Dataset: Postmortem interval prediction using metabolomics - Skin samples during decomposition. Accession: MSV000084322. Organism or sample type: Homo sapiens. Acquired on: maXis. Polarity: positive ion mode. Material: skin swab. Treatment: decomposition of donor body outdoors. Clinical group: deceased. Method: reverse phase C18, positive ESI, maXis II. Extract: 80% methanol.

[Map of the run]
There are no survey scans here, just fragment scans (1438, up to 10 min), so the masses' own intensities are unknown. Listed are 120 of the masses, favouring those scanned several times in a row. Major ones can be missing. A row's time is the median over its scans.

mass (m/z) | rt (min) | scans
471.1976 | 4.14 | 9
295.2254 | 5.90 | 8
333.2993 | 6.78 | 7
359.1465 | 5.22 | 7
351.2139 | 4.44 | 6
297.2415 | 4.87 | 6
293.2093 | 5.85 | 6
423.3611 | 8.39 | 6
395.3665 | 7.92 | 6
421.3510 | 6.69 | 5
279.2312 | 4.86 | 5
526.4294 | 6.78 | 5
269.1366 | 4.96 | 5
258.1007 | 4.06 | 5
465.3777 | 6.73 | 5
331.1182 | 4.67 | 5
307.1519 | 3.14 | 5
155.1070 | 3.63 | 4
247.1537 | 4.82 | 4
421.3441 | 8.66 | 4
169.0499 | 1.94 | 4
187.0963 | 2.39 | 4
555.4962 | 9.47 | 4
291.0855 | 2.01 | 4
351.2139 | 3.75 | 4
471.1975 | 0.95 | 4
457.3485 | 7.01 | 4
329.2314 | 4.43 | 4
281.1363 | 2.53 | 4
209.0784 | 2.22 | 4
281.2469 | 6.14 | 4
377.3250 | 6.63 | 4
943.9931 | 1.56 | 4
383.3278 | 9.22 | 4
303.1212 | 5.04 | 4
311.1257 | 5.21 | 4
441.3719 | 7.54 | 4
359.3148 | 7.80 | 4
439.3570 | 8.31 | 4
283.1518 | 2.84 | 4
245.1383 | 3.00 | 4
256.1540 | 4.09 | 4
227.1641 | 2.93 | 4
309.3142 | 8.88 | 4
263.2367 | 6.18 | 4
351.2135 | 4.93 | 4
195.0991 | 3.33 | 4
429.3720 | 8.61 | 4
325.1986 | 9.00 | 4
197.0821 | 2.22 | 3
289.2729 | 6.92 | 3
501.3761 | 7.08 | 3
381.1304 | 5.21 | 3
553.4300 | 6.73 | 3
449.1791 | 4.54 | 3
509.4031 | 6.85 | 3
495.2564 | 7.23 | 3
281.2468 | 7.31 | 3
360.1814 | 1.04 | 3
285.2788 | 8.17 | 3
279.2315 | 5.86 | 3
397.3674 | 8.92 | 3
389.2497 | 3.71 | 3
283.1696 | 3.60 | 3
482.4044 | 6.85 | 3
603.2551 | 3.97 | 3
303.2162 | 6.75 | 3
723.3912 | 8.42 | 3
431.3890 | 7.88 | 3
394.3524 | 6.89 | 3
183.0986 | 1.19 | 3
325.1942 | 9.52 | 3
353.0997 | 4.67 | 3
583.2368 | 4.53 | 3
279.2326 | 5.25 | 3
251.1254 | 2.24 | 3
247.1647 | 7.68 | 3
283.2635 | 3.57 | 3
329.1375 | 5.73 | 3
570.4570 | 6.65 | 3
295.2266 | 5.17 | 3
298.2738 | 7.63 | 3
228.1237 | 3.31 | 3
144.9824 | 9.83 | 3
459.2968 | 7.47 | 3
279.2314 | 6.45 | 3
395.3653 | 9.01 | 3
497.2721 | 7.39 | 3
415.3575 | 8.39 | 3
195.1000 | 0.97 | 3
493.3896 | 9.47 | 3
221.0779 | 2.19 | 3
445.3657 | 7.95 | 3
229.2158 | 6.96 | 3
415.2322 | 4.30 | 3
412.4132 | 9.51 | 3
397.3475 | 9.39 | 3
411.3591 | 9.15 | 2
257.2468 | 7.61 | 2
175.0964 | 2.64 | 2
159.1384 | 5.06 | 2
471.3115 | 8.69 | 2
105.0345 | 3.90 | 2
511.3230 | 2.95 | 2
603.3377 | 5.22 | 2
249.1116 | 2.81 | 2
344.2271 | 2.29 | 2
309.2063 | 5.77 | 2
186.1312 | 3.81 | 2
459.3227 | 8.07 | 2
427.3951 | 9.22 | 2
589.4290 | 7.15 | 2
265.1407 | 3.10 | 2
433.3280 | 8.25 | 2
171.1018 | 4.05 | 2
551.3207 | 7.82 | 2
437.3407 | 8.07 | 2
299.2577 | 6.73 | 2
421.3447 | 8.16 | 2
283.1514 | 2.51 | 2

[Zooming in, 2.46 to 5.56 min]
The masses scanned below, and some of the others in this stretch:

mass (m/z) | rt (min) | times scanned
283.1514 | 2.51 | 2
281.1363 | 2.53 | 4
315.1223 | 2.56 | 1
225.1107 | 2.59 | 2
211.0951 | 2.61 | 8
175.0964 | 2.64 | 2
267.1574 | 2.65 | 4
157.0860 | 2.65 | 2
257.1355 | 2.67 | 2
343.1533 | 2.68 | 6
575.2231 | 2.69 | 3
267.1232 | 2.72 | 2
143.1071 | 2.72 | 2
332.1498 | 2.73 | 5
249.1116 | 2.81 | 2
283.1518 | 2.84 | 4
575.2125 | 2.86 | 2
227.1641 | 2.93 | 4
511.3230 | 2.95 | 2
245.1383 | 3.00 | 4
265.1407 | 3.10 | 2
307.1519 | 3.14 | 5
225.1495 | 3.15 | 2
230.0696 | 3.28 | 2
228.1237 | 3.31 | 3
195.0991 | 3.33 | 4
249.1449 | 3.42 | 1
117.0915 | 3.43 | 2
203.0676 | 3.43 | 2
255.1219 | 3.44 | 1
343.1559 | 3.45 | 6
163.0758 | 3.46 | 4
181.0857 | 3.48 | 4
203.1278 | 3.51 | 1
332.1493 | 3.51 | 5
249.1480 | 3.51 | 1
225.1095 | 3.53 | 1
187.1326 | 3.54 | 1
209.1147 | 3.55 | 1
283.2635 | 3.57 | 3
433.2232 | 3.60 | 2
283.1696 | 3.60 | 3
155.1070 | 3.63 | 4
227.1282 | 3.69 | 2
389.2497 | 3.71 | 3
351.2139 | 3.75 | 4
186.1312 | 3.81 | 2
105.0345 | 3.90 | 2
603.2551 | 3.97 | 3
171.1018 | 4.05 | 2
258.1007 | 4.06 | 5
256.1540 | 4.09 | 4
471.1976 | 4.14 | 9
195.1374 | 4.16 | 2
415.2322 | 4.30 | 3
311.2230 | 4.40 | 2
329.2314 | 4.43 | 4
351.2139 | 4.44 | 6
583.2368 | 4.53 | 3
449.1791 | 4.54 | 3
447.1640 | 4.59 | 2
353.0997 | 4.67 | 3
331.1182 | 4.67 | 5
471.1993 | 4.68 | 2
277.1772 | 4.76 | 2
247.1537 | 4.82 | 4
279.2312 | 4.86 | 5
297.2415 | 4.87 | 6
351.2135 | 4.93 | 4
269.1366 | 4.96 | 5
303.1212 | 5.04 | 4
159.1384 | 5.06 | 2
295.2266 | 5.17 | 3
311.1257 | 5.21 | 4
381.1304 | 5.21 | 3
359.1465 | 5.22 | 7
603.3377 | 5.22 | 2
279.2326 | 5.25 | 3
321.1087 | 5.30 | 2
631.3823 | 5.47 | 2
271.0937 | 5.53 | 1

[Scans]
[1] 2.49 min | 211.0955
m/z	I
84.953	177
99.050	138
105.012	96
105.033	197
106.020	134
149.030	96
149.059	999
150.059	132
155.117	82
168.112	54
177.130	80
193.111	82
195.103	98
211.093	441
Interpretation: [M+H]+ of C11H14O4, probably 2-(2-Hydroxyethoxy)ethyl benzoate, O=C(OCCOCCO)c1ccccc1. Likely class: Benzene and substituted derivatives. A better scan would help confirm this.
Structure candidates for C11H14O4 [M+H]+, most likely first: 2-(2-Hydroxyethoxy)ethyl benzoate, O=C(OCCOCCO)c1ccccc1, p=71%; other, p=29%
Annotated peaks: m/z 149.059 C9H9O2+; m/z 105.033 C7H5O+ benzoyl

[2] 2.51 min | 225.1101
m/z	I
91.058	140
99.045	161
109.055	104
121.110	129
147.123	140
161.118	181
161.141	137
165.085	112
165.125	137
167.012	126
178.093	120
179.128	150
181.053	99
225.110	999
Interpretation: Ion formula probably C10H18NaO4+. Another ion of the same compound would help confirm this.

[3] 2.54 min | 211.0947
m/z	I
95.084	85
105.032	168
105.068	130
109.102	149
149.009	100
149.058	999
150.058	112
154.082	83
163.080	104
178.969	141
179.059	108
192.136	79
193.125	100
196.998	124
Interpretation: C11H15O4+; most likely C11H14O4 as [M+H]+. No structure assigned. A better scan would help confirm this.
Structure candidates for C11H14O4 [M+H]+, most likely first: 2-(2-Hydroxyethoxy)ethyl benzoate, O=C(OCCOCCO)c1ccccc1, p=22%; 2-(methoxymethoxy)ethyl benzoate, COCOCCOC(=O)c1ccccc1, p=4%; other, p=74%
Annotated peaks: m/z 149.058 C9H9O2+; m/z 109.102 C8H13+; m/z 105.068 C8H9+; m/z 105.032 C7H5O+; m/z 95.084 C7H11+

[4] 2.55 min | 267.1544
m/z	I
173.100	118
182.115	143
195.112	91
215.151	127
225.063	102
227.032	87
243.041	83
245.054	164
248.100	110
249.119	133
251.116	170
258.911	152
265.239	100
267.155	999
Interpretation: Ion formula probably C13H24NaO4+. A better scan would help confirm this.

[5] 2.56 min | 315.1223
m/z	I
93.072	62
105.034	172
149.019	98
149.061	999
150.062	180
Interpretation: [M+H]+ of C18H18O5, probably Diethylene glycol dibenzoate, O=C(OCCOCCOC(=O)c1ccccc1)c1ccccc1. A better scan would help confirm this.
Structure candidates for C18H18O5 [M+H]+, most likely first: Diethylene glycol dibenzoate, O=C(OCCOCCOC(=O)c1ccccc1)c1ccccc1, p=87%; other, p=13%
Annotated peaks: m/z 149.061 C9H9O2+; m/z 105.034 C7H5O+ benzoyl

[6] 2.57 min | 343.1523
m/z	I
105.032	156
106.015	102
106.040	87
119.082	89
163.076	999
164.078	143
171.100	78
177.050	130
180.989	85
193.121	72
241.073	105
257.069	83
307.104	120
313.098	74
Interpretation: [M+H]+ of C20H22O5; best candidate, uncertain: Di(propylene glycol) dibenzoate, CC(COCC(C)OC(=O)c1ccccc1)OC(=O)c1ccccc1.
Structure candidates for C20H22O5 [M+H]+, most likely first: Di(propylene glycol) dibenzoate, CC(COCC(C)OC(=O)c1ccccc1)OC(=O)c1ccccc1, p=63%; 2-(2-benzoyloxypropoxy)propyl benzoate, CC(COC(=O)c1ccccc1)OCC(C)OC(=O)c1ccccc1, p=4%; other, p=33%
Annotated peaks: m/z 193.121 C12H17O2+; m/z 171.100 C9H15O3+; m/z 163.076 C10H11O2+; m/z 105.032 C7H5O+

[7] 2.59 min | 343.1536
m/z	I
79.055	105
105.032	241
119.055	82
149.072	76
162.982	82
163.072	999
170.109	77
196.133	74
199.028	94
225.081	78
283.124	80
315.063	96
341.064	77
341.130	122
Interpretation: The ion is C20H23O5+. A better scan would help confirm this. Much of the strong signal is not assigned to this ion.

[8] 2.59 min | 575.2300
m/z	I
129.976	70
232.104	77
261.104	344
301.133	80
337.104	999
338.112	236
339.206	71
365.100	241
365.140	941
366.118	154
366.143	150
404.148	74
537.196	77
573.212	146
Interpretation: Ion formula probably C31H36NaO9+. A better scan would help confirm this.

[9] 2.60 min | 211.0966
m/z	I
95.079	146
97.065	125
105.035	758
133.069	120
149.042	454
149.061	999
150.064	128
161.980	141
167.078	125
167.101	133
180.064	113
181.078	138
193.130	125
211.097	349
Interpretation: The ion is C11H15O4+. A better scan would help confirm this. Much of the strong signal is not assigned to this ion.

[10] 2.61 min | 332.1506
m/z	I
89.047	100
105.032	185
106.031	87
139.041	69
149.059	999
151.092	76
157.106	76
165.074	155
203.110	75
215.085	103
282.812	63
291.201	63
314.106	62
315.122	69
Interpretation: The ion is C18H22NO5+. A better scan would help confirm this.
Annotated peaks: m/z 315.122 C18H19O5+; m/z 215.085 C17H11+; m/z 149.059 C9H9O2+; m/z 139.041 C7H7O3+; m/z 105.032 C7H5O+

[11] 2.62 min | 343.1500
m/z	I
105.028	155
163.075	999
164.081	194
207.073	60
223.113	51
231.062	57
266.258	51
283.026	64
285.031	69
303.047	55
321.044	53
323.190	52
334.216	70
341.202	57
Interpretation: Tentatively Di(propylene glycol) dibenzoate, CC(COCC(C)OC(=O)c1ccccc1)OC(=O)c1ccccc1 or a related isomer (C20H22O5, [M+H]+). A better scan would help confirm this.
Structure candidates for C20H22O5 [M+H]+, most likely first: Di(propylene glycol) dibenzoate, CC(COCC(C)OC(=O)c1ccccc1)OC(=O)c1ccccc1, p=42%; 2-(2-benzoyloxypropoxy)propyl benzoate, CC(COC(=O)c1ccccc1)OCC(C)OC(=O)c1ccccc1, p=7%; 3-(3-benzoyloxypropoxy)propyl benzoate, O=C(OCCCOCCCOC(=O)c1ccccc1)c1ccccc1, p=4%; other, p=47%
Annotated peaks: m/z 223.113 C16H15O+; m/z 163.075 C10H11O2+

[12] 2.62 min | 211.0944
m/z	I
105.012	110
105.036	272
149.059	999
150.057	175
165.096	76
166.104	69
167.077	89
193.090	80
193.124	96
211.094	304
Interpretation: The ion is C11H15O4+. A better scan would help confirm this.
Annotated peaks: m/z 149.059 C9H9O2+

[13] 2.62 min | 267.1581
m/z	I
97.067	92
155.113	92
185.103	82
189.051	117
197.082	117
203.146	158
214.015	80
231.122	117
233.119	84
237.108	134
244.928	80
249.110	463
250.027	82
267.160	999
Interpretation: The ion is C15H23O4+. A better scan would help confirm this.

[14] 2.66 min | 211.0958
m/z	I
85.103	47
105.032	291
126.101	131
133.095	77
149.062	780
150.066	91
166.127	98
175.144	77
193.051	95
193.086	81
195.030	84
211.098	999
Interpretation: The ion is C11H15O4+. A better scan would help confirm this.

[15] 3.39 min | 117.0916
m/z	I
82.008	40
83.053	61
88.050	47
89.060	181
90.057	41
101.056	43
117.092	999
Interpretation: Ion formula probably C6H13O2+.
Structure candidates for C6H12O2 [M+H]+, most likely first: Butyl acetate, CCCCOC(C)=O, p=41%; ethyl butanoate, CCCC(=O)OCC, p=4%; Ethyl isobutyrate, CCOC(=O)C(C)C, p=4%; other, p=51%
Annotated peaks: m/z 117.092 precursor; m/z 89.060 C4H9O2+

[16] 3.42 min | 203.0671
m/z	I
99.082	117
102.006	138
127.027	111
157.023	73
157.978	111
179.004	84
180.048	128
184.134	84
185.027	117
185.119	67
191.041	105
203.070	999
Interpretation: Ion formula probably C10H12NaO3+. Another ion of the same compound would help confirm this.

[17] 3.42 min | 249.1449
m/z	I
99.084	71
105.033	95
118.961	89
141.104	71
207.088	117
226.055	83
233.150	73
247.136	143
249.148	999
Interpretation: Ion formula probably C15H21O3+. A better scan would help confirm this.

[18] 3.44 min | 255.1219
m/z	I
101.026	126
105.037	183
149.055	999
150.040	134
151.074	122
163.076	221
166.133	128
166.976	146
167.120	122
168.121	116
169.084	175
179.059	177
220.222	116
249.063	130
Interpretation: Ion formula probably C13H19O5+. A better scan would help confirm this. Much of the strong signal is not assigned to this ion.

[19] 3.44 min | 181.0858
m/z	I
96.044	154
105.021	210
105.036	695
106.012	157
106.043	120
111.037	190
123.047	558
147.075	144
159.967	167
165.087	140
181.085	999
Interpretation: The ion is C10H13O3+. A better scan would help confirm this. Much of the strong signal is not assigned to this ion.

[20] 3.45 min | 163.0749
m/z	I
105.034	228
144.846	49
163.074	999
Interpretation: The ion is C10H11O2+. A better scan would help confirm this.
Structure candidates for C10H10O2 [M+H]+, most likely first: Allyl benzoate, C=CCOC(=O)c1ccccc1, p=26%; Benzoylacetone, CC(=O)CC(=O)c1ccccc1, p=16%; cyclopropyl benzoate, O=C(OC1CC1)c1ccccc1, p=5%; 2-(oxiran-2-yl)-1-phenylethanone, O=C(CC1CO1)c1ccccc1, p=3%; other, p=50%
Annotated peaks: m/z 163.074 precursor; m/z 105.034 C7H5O+

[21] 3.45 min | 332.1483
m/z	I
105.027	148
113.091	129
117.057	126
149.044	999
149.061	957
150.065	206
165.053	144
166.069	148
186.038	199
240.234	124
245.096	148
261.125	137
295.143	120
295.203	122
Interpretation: Ion formula probably C18H22NO5+.
Annotated peaks: m/z 186.038 C7H8NO5+; m/z 165.053 C9H9O3+; m/z 149.061 C9H9O2+; m/z 149.044 C5H9O5+

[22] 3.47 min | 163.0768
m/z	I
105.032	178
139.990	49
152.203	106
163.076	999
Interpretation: The ion is C10H11O2+. A better scan would help confirm this.

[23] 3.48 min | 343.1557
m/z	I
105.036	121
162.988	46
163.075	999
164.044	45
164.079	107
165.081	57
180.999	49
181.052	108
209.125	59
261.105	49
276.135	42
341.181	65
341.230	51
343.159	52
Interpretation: Tentatively Di(propylene glycol) dibenzoate, CC(COCC(C)OC(=O)c1ccccc1)OC(=O)c1ccccc1 or a related isomer (C20H22O5, [M+H]+).
Structure candidates for C20H22O5 [M+H]+, most likely first: Di(propylene glycol) dibenzoate, CC(COCC(C)OC(=O)c1ccccc1)OC(=O)c1ccccc1, p=43%; other, p=57%
Annotated peaks: m/z 163.075 C10H11O2+

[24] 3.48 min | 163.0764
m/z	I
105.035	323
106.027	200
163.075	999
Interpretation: C10H11O2+; most likely C10H10O2 as [M+H]+. No structure assigned. A better scan would help confirm this.
Structure candidates for C10H10O2 [M+H]+, most likely first: Allyl benzoate, C=CCOC(=O)c1ccccc1, p=28%; Benzoylacetone, CC(=O)CC(=O)c1ccccc1, p=8%; 1-(7-methoxycyclohepta-1,3,4,6-tetraen-1-yl)ethanone, COC1=CC=C=CC=C1C(C)=O, p=5%; other, p=59%
Annotated peaks: m/z 163.075 precursor; m/z 105.035 C7H5O+

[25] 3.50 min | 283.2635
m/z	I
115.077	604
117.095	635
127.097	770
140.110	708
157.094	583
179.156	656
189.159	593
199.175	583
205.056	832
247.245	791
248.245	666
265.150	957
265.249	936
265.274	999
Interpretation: Ion formula probably C18H35O2+. A better scan would help confirm this. Much of the strong signal is not assigned to this ion.

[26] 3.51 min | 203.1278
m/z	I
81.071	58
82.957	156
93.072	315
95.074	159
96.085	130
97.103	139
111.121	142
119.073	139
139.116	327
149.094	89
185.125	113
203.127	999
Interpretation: C10H19O4+; most likely C10H18O4 as [M+H]+. No structure assigned.

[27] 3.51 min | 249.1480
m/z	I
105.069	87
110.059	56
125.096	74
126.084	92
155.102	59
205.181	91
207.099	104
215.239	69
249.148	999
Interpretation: Ion formula probably C15H21O3+. A better scan would help confirm this.

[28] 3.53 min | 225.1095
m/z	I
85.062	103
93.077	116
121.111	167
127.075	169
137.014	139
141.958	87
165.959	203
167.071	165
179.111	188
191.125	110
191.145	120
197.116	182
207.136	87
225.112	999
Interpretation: Elutes with scan 26, and the two masses fit one molecule, C10H18O4, as [M+H]+ there and [M+Na]+ here. From this scan alone: The ion is C12H17O4+. A better scan would help confirm this.

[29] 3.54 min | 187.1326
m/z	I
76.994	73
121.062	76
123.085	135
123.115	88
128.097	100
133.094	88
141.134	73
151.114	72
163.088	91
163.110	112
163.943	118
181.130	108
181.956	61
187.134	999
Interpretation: Ion formula probably C10H19O3+. A better scan would help confirm this.

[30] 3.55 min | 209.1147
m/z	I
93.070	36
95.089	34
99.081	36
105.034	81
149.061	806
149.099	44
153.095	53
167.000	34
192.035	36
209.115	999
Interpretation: C12H17O3+; most likely C12H16O3 as [M+H]+. No structure assigned. A better scan would help confirm this.
Annotated peaks: m/z 209.115 precursor; m/z 149.061 C9H9O2+; m/z 105.034 C7H5O+; m/z 99.081 C6H11O+; m/z 93.070 C7H9+

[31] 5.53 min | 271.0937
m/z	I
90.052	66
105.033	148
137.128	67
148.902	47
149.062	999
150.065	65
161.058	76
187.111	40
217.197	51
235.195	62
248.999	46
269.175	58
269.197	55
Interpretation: Formula candidates: C14H16NaO4+ 0.10.

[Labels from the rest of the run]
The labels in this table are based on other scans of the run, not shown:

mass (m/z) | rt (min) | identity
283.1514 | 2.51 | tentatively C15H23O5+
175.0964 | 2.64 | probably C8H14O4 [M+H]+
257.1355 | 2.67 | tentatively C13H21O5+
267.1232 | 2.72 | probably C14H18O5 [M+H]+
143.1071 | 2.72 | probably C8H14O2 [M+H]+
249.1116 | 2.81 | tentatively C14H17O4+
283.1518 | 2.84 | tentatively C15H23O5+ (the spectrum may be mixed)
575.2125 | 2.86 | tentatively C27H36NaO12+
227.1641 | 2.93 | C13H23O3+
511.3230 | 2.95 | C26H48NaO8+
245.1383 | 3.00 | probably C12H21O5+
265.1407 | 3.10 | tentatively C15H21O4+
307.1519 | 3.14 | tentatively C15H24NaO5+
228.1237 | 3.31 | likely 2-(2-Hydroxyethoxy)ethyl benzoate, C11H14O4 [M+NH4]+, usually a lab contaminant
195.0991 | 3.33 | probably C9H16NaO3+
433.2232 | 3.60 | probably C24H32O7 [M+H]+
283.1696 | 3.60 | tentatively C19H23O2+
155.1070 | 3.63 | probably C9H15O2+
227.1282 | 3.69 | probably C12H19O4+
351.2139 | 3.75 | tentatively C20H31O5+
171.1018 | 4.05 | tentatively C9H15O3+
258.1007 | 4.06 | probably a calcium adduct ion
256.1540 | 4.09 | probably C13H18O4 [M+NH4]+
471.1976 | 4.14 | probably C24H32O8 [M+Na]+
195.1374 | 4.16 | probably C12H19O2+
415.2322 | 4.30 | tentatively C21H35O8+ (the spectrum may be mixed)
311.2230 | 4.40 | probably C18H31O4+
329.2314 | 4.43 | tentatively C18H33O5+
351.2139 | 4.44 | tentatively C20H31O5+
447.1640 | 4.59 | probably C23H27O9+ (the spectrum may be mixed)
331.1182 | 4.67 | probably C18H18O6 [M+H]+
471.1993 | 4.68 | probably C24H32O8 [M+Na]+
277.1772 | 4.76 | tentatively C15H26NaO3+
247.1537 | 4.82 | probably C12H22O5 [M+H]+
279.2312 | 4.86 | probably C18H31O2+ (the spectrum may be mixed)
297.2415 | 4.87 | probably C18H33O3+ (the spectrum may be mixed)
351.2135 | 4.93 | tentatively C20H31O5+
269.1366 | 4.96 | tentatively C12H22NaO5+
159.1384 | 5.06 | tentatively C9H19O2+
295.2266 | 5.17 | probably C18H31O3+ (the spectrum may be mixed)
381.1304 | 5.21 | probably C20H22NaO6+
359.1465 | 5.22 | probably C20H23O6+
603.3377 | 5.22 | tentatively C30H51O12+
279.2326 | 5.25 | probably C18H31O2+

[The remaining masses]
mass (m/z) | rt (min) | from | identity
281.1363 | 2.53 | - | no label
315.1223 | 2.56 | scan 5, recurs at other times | likely Diethylene glycol dibenzoate, C18H18O5 [M+H]+, usually a lab contaminant (perhaps background, or a peak's tail)
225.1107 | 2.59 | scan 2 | tentatively C10H18NaO4+
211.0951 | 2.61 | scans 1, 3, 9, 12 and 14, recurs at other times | likely 2-(2-Hydroxyethoxy)ethyl benzoate, C11H14O4 [M+H]+, usually a lab contaminant (perhaps background, or a peak's tail)
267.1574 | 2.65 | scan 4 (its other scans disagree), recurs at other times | tentatively C13H24NaO4+ (perhaps background, or a peak's tail)
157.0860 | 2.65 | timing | probably [M+H-H2O]+ of the molecule that gives 175.0964 (C8H14O4)
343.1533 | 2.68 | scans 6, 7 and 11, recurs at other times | tentatively Di(propylene glycol) dibenzoate, C20H22O5 [M+H]+, usually a lab contaminant (perhaps background, or a peak's tail)
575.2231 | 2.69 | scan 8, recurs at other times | tentatively C31H36NaO9+ (perhaps background, or a peak's tail)
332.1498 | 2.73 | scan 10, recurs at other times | probably C18H22NO5+ (perhaps background, or a peak's tail)
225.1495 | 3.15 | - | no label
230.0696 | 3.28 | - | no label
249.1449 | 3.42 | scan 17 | tentatively C15H21O3+
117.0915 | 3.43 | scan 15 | tentatively C6H13O2+
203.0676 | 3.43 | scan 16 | tentatively C10H12NaO3+
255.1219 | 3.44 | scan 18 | tentatively C13H19O5+ (the spectrum may be mixed)
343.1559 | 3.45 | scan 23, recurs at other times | tentatively Di(propylene glycol) dibenzoate or an isomer, C20H22O5 [M+H]+, usually a lab contaminant (perhaps background, or a peak's tail)
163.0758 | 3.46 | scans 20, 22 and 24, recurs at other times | probably C10H10O2 [M+H]+ (perhaps background, or a peak's tail)
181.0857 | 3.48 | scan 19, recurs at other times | probably C10H13O3+ (the spectrum may be mixed) (perhaps background, or a peak's tail)
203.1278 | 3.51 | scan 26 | probably C10H18O4 [M+H]+
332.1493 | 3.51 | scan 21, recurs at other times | tentatively C18H22NO5+ (perhaps background, or a peak's tail)
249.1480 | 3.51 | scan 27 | tentatively C15H21O3+
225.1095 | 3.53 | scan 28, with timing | probably C12H17O4+, though it may just be [M+Na]+ of the molecule that gives 203.1278 (C10H18O4)
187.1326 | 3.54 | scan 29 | tentatively C10H19O3+
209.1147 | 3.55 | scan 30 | probably C12H16O3 [M+H]+
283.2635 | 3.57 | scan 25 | tentatively C18H35O2+ (the spectrum may be mixed)
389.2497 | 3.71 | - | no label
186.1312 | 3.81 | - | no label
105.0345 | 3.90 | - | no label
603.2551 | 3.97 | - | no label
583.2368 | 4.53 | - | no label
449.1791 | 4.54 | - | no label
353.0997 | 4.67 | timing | probably [M+Na]+ of the molecule that gives 331.1182 (C18H18O6)
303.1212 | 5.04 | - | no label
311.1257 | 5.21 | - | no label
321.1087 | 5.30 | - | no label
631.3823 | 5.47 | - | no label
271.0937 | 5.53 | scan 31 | no label

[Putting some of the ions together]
- At 2.64 min, 2 masses probably come from one molecule, C8H14O4: 175.0964 [M+H]+ and 157.0860 [M+H-H2O]+.
- At 4.67 min, 2 masses probably come from one molecule, C18H18O6: 331.1182 [M+H]+ and 353.0997 [M+Na]+.